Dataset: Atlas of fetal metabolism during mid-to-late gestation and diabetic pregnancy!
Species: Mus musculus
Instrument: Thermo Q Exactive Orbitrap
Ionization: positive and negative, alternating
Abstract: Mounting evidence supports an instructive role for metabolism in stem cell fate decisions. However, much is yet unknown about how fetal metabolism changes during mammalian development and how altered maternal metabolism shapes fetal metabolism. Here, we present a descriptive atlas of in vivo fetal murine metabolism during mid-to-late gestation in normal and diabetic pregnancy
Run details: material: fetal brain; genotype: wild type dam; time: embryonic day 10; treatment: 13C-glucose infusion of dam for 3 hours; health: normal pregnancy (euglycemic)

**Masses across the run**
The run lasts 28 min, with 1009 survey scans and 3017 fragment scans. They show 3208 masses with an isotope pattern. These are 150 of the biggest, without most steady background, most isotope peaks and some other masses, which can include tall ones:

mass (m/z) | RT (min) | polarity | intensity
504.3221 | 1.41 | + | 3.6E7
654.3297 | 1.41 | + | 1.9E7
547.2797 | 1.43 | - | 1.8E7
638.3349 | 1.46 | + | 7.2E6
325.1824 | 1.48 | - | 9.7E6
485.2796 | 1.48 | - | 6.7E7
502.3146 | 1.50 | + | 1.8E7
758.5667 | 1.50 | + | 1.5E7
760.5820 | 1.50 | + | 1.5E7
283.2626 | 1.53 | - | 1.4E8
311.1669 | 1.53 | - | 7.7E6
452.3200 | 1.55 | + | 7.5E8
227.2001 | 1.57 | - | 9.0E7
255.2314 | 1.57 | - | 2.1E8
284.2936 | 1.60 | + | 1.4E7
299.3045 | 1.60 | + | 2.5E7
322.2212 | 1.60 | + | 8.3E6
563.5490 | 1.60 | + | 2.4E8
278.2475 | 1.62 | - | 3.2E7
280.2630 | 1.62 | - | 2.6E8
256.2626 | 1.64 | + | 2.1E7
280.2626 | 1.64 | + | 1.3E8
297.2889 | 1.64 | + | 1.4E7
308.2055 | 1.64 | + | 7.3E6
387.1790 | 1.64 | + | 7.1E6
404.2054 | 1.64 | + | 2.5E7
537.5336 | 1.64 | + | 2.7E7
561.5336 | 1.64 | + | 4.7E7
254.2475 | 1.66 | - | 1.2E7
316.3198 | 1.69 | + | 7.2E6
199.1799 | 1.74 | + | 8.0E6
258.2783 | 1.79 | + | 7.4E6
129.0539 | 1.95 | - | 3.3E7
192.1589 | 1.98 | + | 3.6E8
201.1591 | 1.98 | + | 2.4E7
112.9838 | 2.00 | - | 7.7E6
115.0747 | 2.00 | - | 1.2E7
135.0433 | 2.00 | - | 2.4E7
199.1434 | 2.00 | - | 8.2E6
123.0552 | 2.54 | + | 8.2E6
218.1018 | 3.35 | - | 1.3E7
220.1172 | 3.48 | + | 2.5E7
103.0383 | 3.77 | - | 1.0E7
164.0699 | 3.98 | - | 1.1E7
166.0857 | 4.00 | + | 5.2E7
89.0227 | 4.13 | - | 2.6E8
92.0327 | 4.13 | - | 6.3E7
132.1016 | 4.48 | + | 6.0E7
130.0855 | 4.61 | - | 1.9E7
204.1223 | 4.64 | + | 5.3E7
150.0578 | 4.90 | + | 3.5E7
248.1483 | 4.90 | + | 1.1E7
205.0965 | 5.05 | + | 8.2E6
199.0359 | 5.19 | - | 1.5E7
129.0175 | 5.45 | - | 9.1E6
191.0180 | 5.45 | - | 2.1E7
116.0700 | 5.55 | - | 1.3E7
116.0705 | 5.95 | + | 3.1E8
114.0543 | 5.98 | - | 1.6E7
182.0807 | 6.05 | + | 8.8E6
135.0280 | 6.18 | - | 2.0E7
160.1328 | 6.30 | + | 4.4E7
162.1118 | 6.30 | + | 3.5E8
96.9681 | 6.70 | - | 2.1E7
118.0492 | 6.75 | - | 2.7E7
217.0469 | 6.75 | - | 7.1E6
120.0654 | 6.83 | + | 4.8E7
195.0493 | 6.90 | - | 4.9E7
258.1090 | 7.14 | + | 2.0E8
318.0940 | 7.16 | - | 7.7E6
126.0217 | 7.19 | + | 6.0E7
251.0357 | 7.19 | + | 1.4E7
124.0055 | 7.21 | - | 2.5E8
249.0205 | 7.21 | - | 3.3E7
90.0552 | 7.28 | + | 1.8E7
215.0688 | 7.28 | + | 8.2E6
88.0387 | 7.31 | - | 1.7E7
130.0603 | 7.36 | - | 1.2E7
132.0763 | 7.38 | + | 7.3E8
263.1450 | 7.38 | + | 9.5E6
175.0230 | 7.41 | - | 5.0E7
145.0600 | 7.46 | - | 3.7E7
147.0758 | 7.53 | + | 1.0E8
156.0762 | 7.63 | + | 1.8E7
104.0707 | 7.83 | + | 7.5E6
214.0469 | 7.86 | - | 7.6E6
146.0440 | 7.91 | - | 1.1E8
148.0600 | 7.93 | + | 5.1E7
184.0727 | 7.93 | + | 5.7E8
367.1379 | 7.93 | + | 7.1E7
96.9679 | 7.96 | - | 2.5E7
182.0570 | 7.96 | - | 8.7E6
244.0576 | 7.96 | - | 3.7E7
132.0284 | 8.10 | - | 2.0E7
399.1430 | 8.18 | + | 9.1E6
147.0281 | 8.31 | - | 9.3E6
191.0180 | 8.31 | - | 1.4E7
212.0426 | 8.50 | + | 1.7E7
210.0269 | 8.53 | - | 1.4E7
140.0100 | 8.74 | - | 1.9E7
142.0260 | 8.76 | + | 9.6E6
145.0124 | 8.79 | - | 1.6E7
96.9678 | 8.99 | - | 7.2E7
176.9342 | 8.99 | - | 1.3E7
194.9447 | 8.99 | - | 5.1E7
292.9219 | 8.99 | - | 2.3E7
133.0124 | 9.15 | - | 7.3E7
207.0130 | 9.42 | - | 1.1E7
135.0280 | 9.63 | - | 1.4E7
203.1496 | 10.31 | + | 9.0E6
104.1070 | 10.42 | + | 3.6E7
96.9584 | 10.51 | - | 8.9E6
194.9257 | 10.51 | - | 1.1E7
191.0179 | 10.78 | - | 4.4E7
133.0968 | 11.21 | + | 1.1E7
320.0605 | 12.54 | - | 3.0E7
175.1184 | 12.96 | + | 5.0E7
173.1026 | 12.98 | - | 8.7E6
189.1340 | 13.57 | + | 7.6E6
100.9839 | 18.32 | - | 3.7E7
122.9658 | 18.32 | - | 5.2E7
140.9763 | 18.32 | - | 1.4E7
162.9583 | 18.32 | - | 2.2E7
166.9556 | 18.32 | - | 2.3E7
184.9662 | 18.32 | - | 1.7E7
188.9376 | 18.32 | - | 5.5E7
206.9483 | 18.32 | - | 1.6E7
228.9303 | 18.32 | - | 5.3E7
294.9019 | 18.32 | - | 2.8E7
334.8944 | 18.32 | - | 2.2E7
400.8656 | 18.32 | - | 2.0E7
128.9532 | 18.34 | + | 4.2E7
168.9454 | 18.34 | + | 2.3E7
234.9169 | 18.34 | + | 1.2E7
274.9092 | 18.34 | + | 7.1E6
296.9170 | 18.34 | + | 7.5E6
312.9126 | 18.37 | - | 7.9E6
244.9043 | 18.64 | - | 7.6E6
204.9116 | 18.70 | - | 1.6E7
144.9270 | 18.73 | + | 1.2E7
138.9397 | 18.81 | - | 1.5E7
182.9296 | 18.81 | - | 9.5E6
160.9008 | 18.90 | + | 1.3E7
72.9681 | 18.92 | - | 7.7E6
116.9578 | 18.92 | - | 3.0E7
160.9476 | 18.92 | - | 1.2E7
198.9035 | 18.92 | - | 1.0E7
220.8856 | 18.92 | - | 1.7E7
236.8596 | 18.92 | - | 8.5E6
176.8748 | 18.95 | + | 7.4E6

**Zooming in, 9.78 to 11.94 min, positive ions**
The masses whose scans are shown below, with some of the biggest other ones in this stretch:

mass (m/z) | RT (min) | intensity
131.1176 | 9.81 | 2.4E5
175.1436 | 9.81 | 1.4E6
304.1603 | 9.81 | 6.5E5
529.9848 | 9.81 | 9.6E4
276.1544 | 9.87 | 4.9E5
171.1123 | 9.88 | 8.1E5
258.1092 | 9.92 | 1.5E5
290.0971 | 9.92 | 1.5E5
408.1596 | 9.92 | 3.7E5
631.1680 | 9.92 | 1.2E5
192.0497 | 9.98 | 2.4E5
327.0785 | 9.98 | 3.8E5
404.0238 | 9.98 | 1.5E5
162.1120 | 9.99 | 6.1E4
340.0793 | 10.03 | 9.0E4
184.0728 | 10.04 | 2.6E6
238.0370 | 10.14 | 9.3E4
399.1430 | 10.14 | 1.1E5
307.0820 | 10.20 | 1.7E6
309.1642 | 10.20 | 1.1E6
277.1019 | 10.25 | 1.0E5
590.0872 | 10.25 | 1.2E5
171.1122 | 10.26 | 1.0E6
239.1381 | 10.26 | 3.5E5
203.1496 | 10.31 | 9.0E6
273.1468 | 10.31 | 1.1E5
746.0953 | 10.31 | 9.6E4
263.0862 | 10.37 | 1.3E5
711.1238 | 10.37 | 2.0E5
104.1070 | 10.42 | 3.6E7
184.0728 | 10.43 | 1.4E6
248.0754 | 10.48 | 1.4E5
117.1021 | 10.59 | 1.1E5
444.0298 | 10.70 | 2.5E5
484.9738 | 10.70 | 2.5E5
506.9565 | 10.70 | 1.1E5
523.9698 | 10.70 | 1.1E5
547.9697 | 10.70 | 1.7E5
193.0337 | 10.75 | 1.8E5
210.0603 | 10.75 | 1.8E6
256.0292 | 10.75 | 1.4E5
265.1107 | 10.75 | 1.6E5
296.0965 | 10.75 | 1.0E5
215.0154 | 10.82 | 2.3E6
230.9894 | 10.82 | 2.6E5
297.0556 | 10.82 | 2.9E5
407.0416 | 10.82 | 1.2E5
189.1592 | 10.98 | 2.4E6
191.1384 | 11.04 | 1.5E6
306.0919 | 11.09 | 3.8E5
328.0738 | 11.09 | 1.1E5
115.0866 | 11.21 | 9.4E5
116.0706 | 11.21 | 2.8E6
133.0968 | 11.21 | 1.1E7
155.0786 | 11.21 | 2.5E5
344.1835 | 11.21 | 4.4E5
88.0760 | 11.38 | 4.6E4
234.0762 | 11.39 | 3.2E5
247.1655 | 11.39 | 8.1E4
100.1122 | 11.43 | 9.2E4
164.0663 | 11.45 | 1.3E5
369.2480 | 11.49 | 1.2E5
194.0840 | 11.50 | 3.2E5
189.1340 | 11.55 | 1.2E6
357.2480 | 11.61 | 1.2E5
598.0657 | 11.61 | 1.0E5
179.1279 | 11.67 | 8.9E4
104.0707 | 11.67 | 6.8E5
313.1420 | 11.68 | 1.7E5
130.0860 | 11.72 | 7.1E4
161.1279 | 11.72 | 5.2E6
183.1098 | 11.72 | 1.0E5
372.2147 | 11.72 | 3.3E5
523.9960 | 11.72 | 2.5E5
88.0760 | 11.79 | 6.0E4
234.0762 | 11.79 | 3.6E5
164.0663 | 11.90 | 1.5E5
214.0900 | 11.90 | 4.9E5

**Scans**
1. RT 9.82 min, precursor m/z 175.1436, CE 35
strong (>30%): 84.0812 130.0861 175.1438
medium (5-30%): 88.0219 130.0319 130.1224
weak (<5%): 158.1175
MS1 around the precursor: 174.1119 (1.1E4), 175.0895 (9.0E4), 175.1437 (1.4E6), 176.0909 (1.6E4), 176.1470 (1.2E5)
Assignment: Ion C8H19N2O2+, likely [M+H]+ of C8H18N2O2; structure open. Class: Carboxylic acids and derivatives.
Possible structures for C8H18N2O2 [M+H]+ (probability): N6,N6-Dimethyllysine, CN(C)CCCCC(N)C(=O)O (0.38) | 2-amino-6-(ethylamino)hexanoic acid, CCNCCCCC(N)C(=O)O (0.05) | none of these (0.57)
Peak assignments: 84.0812 C5H10N+ (C3H9NO2 lost) | 130.0861 C6H12NO2+ (C2H7N lost) | 130.1224 C7H16NO+ (CH3NO lost) | 158.1175 C8H16NO2+ (NH3 lost) | 175.1438 C8H19N2O2+ precursor

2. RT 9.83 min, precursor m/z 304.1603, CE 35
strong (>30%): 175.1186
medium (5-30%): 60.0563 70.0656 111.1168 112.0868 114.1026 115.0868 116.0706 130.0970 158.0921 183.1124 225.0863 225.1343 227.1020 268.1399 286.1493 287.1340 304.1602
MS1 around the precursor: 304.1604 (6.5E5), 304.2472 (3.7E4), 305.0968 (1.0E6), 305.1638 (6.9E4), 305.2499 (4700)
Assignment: Ion C11H22N5O5+, likely [M+H]+ of C11H21N5O5; structure open. Class: Carboxylic acids and derivatives.
Possible structures for C11H21N5O5 [M+H]+ (probability): gamma-Glutamylarginine, N=C(N)NCCCC(NC(=O)CCC(N)C(=O)O)C(=O)O (0.45) | none of these (0.55)
Peak assignments: 70.0656 C4H8N+ | 111.1168 C8H15+ | 112.0868 C5H10N3+ | 114.1026 C5H12N3+ | 115.0868 C5H11N2O+ | 116.0706 C5H10NO2+ | 130.0970 C5H12N3O+ | 158.0921 C6H12N3O2+ | 175.1186 C6H15N4O2+ | 183.1124 C9H15N2O2+ | 225.0863 C10H13N2O4+ | 225.1343 C10H17N4O2+ (CH5NO3 lost) | 227.1020 C10H15N2O4+ (CH7N3O lost) | 268.1399 C11H18N5O3+ (2 H2O lost) | 286.1493 C11H20N5O4+ (H2O lost) | 287.1340 C11H19N4O5+ (NH3 lost) | 304.1602 C11H22N5O5+ precursor

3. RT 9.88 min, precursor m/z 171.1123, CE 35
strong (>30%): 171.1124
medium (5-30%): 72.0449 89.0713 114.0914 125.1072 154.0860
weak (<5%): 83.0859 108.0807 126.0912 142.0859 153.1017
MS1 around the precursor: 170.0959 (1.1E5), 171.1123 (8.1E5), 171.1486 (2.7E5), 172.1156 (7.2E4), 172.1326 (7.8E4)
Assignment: The ion is C8H15N2O2+.
Possible structures for C8H14N2O2 [M+H]+ (probability): 1,5-diazecane-2,6-dione, O=C1CCCCNC(=O)CCN1 (0.10) | none of these (0.90)
Peak assignments: 72.0449 C3H6NO+ (C5H9NO lost) | 83.0859 C6H11+ (C2H4N2O2 lost) | 89.0713 C3H9N2O+ (C5H6O lost) | 108.0807 C7H10N+ (CH5NO2 lost) | 114.0914 C6H12NO+ (C2H3NO lost) | 125.1072 C7H13N2+ (CH2O2 lost) | 126.0912 C7H12NO+ (CH3NO lost) | 142.0859 C7H12NO2+ (CH3N lost) | 153.1017 C8H13N2O+ (H2O lost) | 154.0860 C8H12NO2+ (NH3 lost) | 171.1124 C8H15N2O2+ precursor

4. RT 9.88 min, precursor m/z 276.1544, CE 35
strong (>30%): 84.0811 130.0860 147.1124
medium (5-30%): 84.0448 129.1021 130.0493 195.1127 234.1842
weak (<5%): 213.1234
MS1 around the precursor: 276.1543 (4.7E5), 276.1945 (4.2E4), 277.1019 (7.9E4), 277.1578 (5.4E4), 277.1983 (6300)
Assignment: [M+H]+ of C11H21N3O5; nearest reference NC(CCCCNC(=O)CCC(N)C(=O)O)C(=O)O, or a close isomer.
Peak assignments: 84.0448 C4H6NO+ | 84.0811 C5H10N+ | 129.1021 C6H13N2O+ | 130.0493 C5H8NO3+ | 130.0860 C6H12NO2+ | 147.1124 C6H15N2O2+ | 195.1127 C10H15N2O2+ | 213.1234 C10H17N2O3+ (CH5NO2 lost)

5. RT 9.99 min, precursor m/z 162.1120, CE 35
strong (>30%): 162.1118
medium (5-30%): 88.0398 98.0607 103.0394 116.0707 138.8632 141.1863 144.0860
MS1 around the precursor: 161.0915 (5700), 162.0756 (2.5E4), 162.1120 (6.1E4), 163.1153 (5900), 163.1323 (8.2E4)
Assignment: The ion is C7H16NO3+.
Peak assignments: 88.0398 C3H6NO2+ (C4H10O lost) | 98.0607 C5H8NO+ | 103.0394 C4H7O3+ (C3H9N lost) | 116.0707 C5H10NO2+ (C2H6O lost) | 162.1118 C7H16NO3+ precursor

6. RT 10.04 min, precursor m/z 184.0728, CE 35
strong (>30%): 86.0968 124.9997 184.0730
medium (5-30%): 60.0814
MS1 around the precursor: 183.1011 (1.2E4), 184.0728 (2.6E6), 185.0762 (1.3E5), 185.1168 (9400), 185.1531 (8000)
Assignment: The ion is C5H15NO4P+.
Peak assignments: 60.0814 C3H10N+ | 86.0968 C5H12N+ (H3PO4 lost) | 124.9997 C2H6O4P+ (C3H9N lost) | 184.0730 C5H15NO4P+ precursor

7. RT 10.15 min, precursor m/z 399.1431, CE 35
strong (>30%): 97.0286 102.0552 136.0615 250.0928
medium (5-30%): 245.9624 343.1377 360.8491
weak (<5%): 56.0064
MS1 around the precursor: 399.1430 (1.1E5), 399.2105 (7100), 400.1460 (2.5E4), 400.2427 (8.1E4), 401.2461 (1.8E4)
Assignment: The ion is C15H23N6O5S+.
Peak assignments: 97.0286 C5H5O2+ | 102.0552 C4H8NO2+ | 250.0928 C10H12N5O3+

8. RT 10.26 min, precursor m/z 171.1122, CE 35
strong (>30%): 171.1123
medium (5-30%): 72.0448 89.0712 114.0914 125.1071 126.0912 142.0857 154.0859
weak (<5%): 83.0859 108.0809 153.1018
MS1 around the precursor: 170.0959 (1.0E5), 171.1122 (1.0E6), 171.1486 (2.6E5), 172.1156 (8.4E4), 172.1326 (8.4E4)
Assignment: The ion is C8H15N2O2+.
Peak assignments: 72.0448 C3H6NO+ (C5H9NO lost) | 83.0859 C6H11+ (C2H4N2O2 lost) | 89.0712 C3H9N2O+ (C5H6O lost) | 108.0809 C7H10N+ (CH5NO2 lost) | 114.0914 C6H12NO+ (C2H3NO lost) | 125.1071 C7H13N2+ (CH2O2 lost) | 126.0912 C7H12NO+ (CH3NO lost) | 142.0857 C7H12NO2+ (CH3N lost) | 153.1018 C8H13N2O+ (H2O lost) | 154.0859 C8H12NO2+ (NH3 lost) | 171.1123 C8H15N2O2+ precursor

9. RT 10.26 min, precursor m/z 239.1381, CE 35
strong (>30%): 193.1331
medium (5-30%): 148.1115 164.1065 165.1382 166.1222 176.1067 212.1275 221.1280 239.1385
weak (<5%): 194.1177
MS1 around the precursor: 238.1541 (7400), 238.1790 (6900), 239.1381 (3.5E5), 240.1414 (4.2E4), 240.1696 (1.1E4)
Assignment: The ion is C12H19N2O3+.
Possible structures for C12H18N2O3 [M+H]+ (probability): O=C(O)C1C2CNCC(C2)C2CCCC(=O)N21 (0.04) | 2-amino-6-(2-formyl-5-methylpyrrol-1-yl)hexanoic acid, Cc1ccc(C=O)n1CCCCC(N)C(=O)O (in silico) (0.04) | O=C(O)C1CC2(CN1)CC1(CCCC1)NC2=O (0.03) | none of these (0.89)
Peak assignments: 148.1115 C10H14N+ (C2H5NO3 lost) | 164.1065 C10H14NO+ (C2H5NO2 lost) | 165.1382 C10H17N2+ (C2H2O3 lost) | 166.1222 C10H16NO+ (C2H3NO2 lost) | 176.1067 C11H14NO+ (CH5NO2 lost) | 193.1331 C11H17N2O+ (CH2O2 lost) | 194.1177 C11H16NO2+ (CH3NO lost) | 212.1275 C11H18NO3+ (HCN lost) | 221.1280 C12H17N2O2+ (H2O lost) | 239.1385 C12H19N2O3+ precursor

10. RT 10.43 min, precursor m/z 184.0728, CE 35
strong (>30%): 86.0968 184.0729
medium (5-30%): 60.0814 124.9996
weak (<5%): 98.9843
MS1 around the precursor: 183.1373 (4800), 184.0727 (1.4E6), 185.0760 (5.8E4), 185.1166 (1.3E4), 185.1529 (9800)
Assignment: The ion is C5H15NO4P+.
Peak assignments: 60.0814 C3H10N+ | 86.0968 C5H12N+ (H3PO4 lost) | 98.9843 H4O4P+ (C5H11N lost) | 124.9996 C2H6O4P+ (C3H9N lost) | 184.0729 C5H15NO4P+ precursor

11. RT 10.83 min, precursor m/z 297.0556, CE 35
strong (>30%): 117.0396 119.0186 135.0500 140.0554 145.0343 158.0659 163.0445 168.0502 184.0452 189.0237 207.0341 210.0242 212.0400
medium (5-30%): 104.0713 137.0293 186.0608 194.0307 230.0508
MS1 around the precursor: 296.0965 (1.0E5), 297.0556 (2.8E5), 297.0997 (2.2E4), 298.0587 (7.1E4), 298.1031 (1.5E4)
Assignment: No formula scored well. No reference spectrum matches.

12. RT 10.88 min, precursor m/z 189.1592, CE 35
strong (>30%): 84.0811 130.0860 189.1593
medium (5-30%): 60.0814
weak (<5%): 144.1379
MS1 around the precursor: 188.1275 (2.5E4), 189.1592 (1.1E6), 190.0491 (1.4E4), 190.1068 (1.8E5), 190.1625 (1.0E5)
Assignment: The ion is C9H21N2O2+.
Peak assignments: 60.0814 C3H10N+ | 84.0811 C5H10N+ | 130.0860 C6H12NO2+ (C3H9N lost) | 144.1379 C8H18NO+ (CH3NO lost) | 189.1593 C9H21N2O2+ precursor

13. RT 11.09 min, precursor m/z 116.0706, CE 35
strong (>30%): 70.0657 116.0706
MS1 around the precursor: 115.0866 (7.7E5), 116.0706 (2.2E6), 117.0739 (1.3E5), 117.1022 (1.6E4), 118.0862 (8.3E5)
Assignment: Proline, O=C(O)C1CCCN1; C5H9NO2, [M+H]+. No standard was run.
Possible structures for C5H9NO2 [M+H]+ (probability): Proline, O=C(O)C1CCCN1 (0.92) | none of these (0.08)
Peak assignments: 70.0657 C4H8N+ pyrrolinium (proline/pyrrolidine immonium) | 116.0706 C5H10NO2+ precursor

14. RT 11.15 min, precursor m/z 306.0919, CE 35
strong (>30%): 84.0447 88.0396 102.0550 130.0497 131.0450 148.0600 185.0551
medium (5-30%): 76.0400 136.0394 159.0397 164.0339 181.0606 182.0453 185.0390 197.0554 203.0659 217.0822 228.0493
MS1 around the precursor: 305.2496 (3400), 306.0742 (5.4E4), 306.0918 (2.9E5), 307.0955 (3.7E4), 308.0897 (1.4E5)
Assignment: Ion C10H16N3O8+, likely [M+H]+ of C10H15N3O8; structure open. Class: Carboxylic acids and derivatives.
Possible structures for C10H15N3O8 [M+H]+ (probability): NC(=O)NC(CC(=O)O)C(=O)NC(CCC(=O)O)C(=O)O (in silico) (0.23) | none of these (0.77)
Peak assignments: 76.0400 C2H6NO2+ | 84.0447 C4H6NO+ | 88.0396 C3H6NO2+ | 102.0550 C4H8NO2+ | 130.0497 C5H8NO3+ | 131.0450 C4H7N2O3+ | 136.0394 C7H6NO2+ | 148.0600 C5H10NO4+ | 159.0397 C5H7N2O4+ | 164.0339 C8H6NO3+ | 181.0606 C8H9N2O3+ | 182.0453 C8H8NO4+ | 185.0390 C3H9N2O7+ | 185.0551 C7H9N2O4+ | 197.0554 C8H9N2O4+ | 203.0659 C7H11N2O5+ | 217.0822 C8H13N2O5+ (C2H3NO3 lost) | 228.0493 C9H10NO6+ (CH6N2O2 lost)

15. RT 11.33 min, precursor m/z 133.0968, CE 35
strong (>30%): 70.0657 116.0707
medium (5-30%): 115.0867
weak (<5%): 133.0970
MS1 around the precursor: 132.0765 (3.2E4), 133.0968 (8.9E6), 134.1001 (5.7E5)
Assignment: [M+H]+ of C5H12N2O2, probably Ornithine, NCCCC(N)C(=O)O. Class: Carboxylic acids and derivatives.
Possible structures for C5H12N2O2 [M+H]+ (probability): Ornithine, NCCCC(N)C(=O)O (0.83) | none of these (0.17)
Peak assignments: 70.0657 C4H8N+ (CH5NO2 lost) | 115.0867 C5H11N2O+ (H2O lost) | 116.0707 C5H10NO2+ (NH3 lost) | 133.0970 C5H13N2O2+ precursor

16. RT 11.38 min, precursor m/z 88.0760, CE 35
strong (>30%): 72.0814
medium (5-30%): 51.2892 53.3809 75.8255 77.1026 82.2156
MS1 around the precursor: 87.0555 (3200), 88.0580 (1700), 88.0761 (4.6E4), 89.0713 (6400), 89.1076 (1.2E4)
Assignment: The ion is C4H10NO+. This scan alone may not settle the call.

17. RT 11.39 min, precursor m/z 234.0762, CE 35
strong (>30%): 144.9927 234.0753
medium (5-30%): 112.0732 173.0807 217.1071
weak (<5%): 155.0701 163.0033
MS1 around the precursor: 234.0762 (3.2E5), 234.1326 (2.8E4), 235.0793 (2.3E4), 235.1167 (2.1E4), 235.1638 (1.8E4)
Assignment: [M+Na]+ of C7H17NO4S; best candidate, uncertain: C[N+](C)(CCO)CCCS(=O)(=O)[O-].
Possible structures for C7H17NO4S [M+Na]+ (probability): C[N+](C)(CCO)CCCS(=O)(=O)[O-] (0.58) | none of these (0.42)
Peak assignments: 112.0732 C4H11NNaO+ | 144.9927 C3H6NaO3S+ (C4H11NO lost) | 163.0033 C3H8NaO4S+ (C4H9N lost) | 234.0753 C7H17NNaO4S+ precursor

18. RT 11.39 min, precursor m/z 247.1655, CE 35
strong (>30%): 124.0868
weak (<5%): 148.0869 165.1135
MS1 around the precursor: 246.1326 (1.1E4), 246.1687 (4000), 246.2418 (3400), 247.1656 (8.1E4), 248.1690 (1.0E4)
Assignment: Best ion formula, uncertain: C12H19N6+.
Peak assignments: 124.0868 C6H10N3+ | 148.0869 C8H10N3+ (C4H9N3 lost) | 165.1135 C8H13N4+ (C4H6N2 lost)

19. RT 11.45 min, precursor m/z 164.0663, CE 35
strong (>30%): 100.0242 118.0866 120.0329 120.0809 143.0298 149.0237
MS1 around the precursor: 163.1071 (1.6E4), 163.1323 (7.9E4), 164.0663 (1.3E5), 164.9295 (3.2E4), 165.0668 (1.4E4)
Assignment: Reads as magnesium adduct ion (MgC6H10N3O+). This scan alone may not settle the call.

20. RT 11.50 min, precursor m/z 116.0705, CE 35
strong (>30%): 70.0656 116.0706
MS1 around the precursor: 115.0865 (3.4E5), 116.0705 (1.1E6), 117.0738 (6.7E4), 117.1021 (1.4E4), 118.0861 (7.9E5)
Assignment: Elutes with scan 15, and the two masses fit one molecule, C5H12N2O2, as [M+H]+ there and [M+H-NH3]+ here. That would make the ion C5H10NO2+.
Peak assignments: 70.0656 C4H8N+ (CH2O2 lost) | 116.0706 C5H10NO2+ precursor

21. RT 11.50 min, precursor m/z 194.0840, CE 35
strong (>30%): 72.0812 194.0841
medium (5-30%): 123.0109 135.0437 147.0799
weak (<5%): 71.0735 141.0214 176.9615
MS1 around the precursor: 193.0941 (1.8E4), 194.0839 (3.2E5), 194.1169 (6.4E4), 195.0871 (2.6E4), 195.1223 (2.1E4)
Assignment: Best ion formula, uncertain: C7H16NO3S+.
Peak assignments: 72.0812 C4H10N+ | 123.0109 C3H7O3S+ (C4H9N lost) | 194.0841 C7H16NO3S+ precursor

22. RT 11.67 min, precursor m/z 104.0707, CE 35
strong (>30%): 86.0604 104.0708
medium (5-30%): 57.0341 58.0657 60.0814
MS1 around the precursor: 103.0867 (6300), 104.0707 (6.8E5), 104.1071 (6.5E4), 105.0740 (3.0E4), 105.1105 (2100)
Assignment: [M+H]+ of C4H9NO2; best candidate, uncertain: 3-aminoisobutanoic acid, CC(CN)C(=O)O.
Possible structures for C4H9NO2 [M+H]+ (probability): 3-aminoisobutanoic acid, CC(CN)C(=O)O (0.62) | none of these (0.38)
Peak assignments: 57.0341 C3H5O+ (CH5NO lost) | 58.0657 C3H8N+ (CH2O2 lost) | 60.0814 C3H10N+ (CO2 lost) | 86.0604 C4H8NO+ (H2O lost) | 104.0708 C4H10NO2+ precursor

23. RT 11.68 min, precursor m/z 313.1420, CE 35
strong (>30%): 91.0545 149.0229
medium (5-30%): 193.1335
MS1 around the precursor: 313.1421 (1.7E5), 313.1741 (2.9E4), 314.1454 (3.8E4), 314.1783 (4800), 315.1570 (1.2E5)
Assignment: Likely Benzyl butyl phthalate, CCCCOC(=O)c1ccccc1C(=O)OCc1ccccc1 or a close isomer (C19H20O4, [M+H]+). Class: Benzene and substituted derivatives.
Peak assignments: 91.0545 C7H7+ | 149.0229 C8H5O3+

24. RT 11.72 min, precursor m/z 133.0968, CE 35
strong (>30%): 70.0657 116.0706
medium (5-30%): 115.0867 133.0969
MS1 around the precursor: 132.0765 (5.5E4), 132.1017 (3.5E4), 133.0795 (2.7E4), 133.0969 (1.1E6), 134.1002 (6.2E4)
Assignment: [M+H]+ of C5H12N2O2, probably Ornithine, NCCCC(N)C(=O)O.
Possible structures for C5H12N2O2 [M+H]+ (probability): Ornithine, NCCCC(N)C(=O)O (0.83) | none of these (0.17)
Peak assignments: 70.0657 C4H8N+ (CH5NO2 lost) | 115.0867 C5H11N2O+ (H2O lost) | 116.0706 C5H10NO2+ (NH3 lost) | 133.0969 C5H13N2O2+ precursor

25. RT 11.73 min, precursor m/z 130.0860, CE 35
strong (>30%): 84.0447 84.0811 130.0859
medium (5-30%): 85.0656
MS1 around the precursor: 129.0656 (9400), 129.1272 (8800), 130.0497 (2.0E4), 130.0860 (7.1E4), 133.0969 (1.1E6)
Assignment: Ion C6H12NO2+, likely [M+H]+ of C6H11NO2; structure open.
Possible structures for C6H11NO2 [M+H]+ (probability): Pipecolic acid, O=C(O)C1CCCCN1 (0.26) | cycloleucine, NC1(C(=O)O)CCCC1 (0.08) | N-Methyl-L-proline, CN1CCCC1C(=O)O (0.03) | none of these (0.63)
Peak assignments: 84.0447 C4H6NO+ (C2H6O lost) | 84.0811 C5H10N+ (CH2O2 lost) | 85.0656 C5H9O+ (CH3NO lost) | 130.0859 C6H12NO2+ precursor

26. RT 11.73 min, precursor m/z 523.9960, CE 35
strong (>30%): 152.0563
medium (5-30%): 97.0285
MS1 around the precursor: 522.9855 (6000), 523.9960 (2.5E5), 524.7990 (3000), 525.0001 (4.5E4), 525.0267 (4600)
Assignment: [M+H]+ of C10H16N5O14P3; best candidate, uncertain: Guanosine triphosphate, Nc1nc2c(ncn2C2OC(COP(=O)(O)OP(=O)(O)OP(=O)(O)O)C(O)C2O)c(=O)[nH]1. Class: Purine nucleotides.
Possible structures for C10H16N5O14P3 [M+H]+ (probability): Guanosine triphosphate, Nc1nc2c(ncn2C2OC(COP(=O)(O)OP(=O)(O)OP(=O)(O)O)C(O)C2O)c(=O)[nH]1 (0.64) | N=c1nc(O)c2ncn(C3OC(COP(=O)(O)OP(=O)(O)O)C(OP(=O)(O)O)C3O)c2[nH]1 (0.05) | 8-hydroxy-ATP, Nc1ncnc2c1nc(O)n2C1OC(COP(=O)(O)OP(=O)(O)OP(=O)(O)O)C(O)C1O (0.05) | none of these (0.26)
Peak assignments: 97.0285 C5H5O2+

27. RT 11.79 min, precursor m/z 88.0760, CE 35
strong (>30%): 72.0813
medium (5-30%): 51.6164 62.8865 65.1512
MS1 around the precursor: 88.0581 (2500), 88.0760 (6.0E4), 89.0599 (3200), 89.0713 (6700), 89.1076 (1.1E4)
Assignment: The ion is C4H10NO+. This scan alone may not settle the call.

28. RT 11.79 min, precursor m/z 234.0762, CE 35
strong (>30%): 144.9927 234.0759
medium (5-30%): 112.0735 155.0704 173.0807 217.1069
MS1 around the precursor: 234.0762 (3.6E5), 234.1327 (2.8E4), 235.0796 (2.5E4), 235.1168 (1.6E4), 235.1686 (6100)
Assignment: [M+Na]+ of C7H17NO4S; best candidate, uncertain: C[N+](C)(CCO)CCCS(=O)(=O)[O-].
Possible structures for C7H17NO4S [M+Na]+ (probability): C[N+](C)(CCO)CCCS(=O)(=O)[O-] (0.59) | none of these (0.41)
Peak assignments: 112.0735 C4H11NNaO+ | 144.9927 C3H6NaO3S+ (C4H11NO lost) | 234.0759 C7H17NNaO4S+ precursor

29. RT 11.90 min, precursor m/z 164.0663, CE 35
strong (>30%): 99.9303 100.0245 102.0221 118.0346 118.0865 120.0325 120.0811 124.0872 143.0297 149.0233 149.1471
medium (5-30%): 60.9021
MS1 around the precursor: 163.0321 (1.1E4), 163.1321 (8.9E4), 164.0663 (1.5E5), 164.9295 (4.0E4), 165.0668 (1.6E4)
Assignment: Reads as magnesium adduct ion (MgC6H10N3O+). This scan alone may not settle the call.

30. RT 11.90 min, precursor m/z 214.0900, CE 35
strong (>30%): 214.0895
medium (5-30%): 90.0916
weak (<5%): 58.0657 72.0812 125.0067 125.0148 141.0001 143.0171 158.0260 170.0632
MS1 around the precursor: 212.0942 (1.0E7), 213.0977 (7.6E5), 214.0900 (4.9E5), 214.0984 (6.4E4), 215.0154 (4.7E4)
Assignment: Best ion formula, uncertain: C7H18NO4S+. The selected precursor is its M+2 isotope peak.

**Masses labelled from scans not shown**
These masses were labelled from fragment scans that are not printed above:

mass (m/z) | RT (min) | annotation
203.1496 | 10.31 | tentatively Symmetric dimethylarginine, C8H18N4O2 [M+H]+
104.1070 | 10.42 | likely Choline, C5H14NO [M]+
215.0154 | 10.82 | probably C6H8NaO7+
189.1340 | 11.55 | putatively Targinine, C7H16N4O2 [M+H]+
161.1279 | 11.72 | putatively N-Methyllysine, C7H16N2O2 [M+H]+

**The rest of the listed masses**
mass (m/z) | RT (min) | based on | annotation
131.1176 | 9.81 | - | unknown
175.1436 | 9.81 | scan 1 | probably C8H18N2O2 [M+H]+
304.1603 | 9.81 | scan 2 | probably C11H21N5O5 [M+H]+
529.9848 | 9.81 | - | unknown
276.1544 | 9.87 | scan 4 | tentatively NC(CCCCNC(=O)CCC(N)C(=O)O)C(=O)O or an isomer, C11H21N3O5 [M+H]+
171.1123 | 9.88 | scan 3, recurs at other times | C8H15N2O2+ (perhaps background, or a peak's tail)
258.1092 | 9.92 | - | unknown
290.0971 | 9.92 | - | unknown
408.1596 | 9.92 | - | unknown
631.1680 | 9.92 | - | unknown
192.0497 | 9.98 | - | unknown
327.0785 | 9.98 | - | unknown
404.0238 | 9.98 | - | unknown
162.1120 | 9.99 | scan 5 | C7H16NO3+
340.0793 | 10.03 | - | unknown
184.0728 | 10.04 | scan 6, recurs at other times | C5H15NO4P+ (perhaps background, or a peak's tail)
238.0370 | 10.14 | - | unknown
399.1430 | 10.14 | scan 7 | C15H23N6O5S+
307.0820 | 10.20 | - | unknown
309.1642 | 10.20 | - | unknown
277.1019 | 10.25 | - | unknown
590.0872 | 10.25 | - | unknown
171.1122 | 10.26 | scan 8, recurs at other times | C8H15N2O2+ (perhaps background, or a peak's tail)
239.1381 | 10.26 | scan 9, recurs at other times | C12H19N2O3+ (perhaps background, or a peak's tail)
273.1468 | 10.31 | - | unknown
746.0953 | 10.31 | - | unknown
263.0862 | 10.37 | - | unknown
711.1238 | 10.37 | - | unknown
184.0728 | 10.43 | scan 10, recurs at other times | C5H15NO4P+ (perhaps background, or a peak's tail)
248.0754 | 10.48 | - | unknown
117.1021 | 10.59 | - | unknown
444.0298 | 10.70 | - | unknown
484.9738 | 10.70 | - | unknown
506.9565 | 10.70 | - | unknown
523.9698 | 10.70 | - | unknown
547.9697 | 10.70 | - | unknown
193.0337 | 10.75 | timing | probably [M+H]+ of the molecule that gives 215.0154 (C6H8O7)
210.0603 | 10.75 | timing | probably [M+NH4]+ of the molecule that gives 215.0154 (C6H8O7)
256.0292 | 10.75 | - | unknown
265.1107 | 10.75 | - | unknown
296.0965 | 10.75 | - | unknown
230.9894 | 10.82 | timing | probably [M+K]+ of the molecule that gives 215.0154 (C6H8O7)
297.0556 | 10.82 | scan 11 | unknown
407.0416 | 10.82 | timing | probably [2M+Na]+ of the molecule that gives 215.0154 (C6H8O7)
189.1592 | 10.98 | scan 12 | C9H21N2O2+
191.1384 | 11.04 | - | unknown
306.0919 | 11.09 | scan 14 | probably C10H15N3O8 [M+H]+
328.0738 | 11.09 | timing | probably [M+Na]+ of the molecule that gives 306.0919 (C10H15N3O8)
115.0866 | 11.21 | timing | probably [M+H-H2O]+ of the molecule that gives 133.0968 (likely Ornithine)
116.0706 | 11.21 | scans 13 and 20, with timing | Proline, C5H9NO2 [M+H]+, though it may just be [M+H-NH3]+ of the molecule that gives 133.0968 (likely Ornithine)
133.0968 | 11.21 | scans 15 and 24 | likely Ornithine, C5H12N2O2 [M+H]+
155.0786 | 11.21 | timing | probably [M+Na]+ of the molecule that gives 133.0968 (likely Ornithine)
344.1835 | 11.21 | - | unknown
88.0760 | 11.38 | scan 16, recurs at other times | probably C4H10NO+ (perhaps background, or a peak's tail)
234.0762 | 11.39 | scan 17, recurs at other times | tentatively C[N+](C)(CCO)CCCS(=O)(=O)[O-], C7H17NO4S [M+Na]+, usually a lab contaminant (perhaps background, or a peak's tail)
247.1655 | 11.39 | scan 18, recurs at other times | tentatively C12H19N6+ (perhaps background, or a peak's tail)
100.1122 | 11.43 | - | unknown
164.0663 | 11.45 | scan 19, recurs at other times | probably a magnesium adduct ion (perhaps background, or a peak's tail)
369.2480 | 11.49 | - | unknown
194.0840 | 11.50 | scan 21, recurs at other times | tentatively C7H16NO3S+ (perhaps background, or a peak's tail)
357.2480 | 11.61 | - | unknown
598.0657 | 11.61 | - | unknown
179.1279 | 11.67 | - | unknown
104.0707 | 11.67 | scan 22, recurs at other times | tentatively 3-aminoisobutanoic acid, C4H9NO2 [M+H]+ (perhaps background, or a peak's tail)
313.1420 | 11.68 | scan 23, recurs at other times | likely Benzyl butyl phthalate or an isomer, C19H20O4 [M+H]+, usually a lab contaminant (perhaps background, or a peak's tail)
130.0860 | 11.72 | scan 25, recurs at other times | probably C6H11NO2 [M+H]+ (perhaps background, or a peak's tail)
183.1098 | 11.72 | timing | probably [M+Na]+ of the molecule that gives 161.1279 (putatively N-Methyllysine)
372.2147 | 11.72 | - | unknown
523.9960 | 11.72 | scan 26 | tentatively Guanosine triphosphate, C10H16N5O14P3 [M+H]+
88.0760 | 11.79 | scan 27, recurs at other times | probably C4H10NO+ (perhaps background, or a peak's tail)
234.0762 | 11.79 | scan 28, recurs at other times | tentatively C[N+](C)(CCO)CCCS(=O)(=O)[O-], C7H17NO4S [M+Na]+, usually a lab contaminant (perhaps background, or a peak's tail)
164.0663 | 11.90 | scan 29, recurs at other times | probably a magnesium adduct ion (perhaps background, or a peak's tail)
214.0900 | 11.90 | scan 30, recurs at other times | perhaps an isotope peak of C7H18NO4S+ (perhaps background, or a peak's tail)

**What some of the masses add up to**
- At 10.82 min, 5 masses probably come from one molecule, C6H8O7: 215.0154 [M+Na]+, 193.0337 [M+H]+, 210.0603 [M+NH4]+, 230.9894 [M+K]+ and 407.0416 [2M+Na]+.
- At 11.09 min, 2 masses probably come from one molecule, C10H15N3O8: 306.0919 [M+H]+ and 328.0738 [M+Na]+.
- At 11.21 min, 3 masses probably come from one molecule, likely Ornithine (C5H12N2O2): 133.0968 [M+H]+, 155.0786 [M+Na]+ and 115.0866 [M+H-H2O]+.
- At 11.72 min, 2 masses probably come from one molecule, putatively N-Methyllysine (C7H16N2O2): 161.1279 [M+H]+ and 183.1098 [M+Na]+.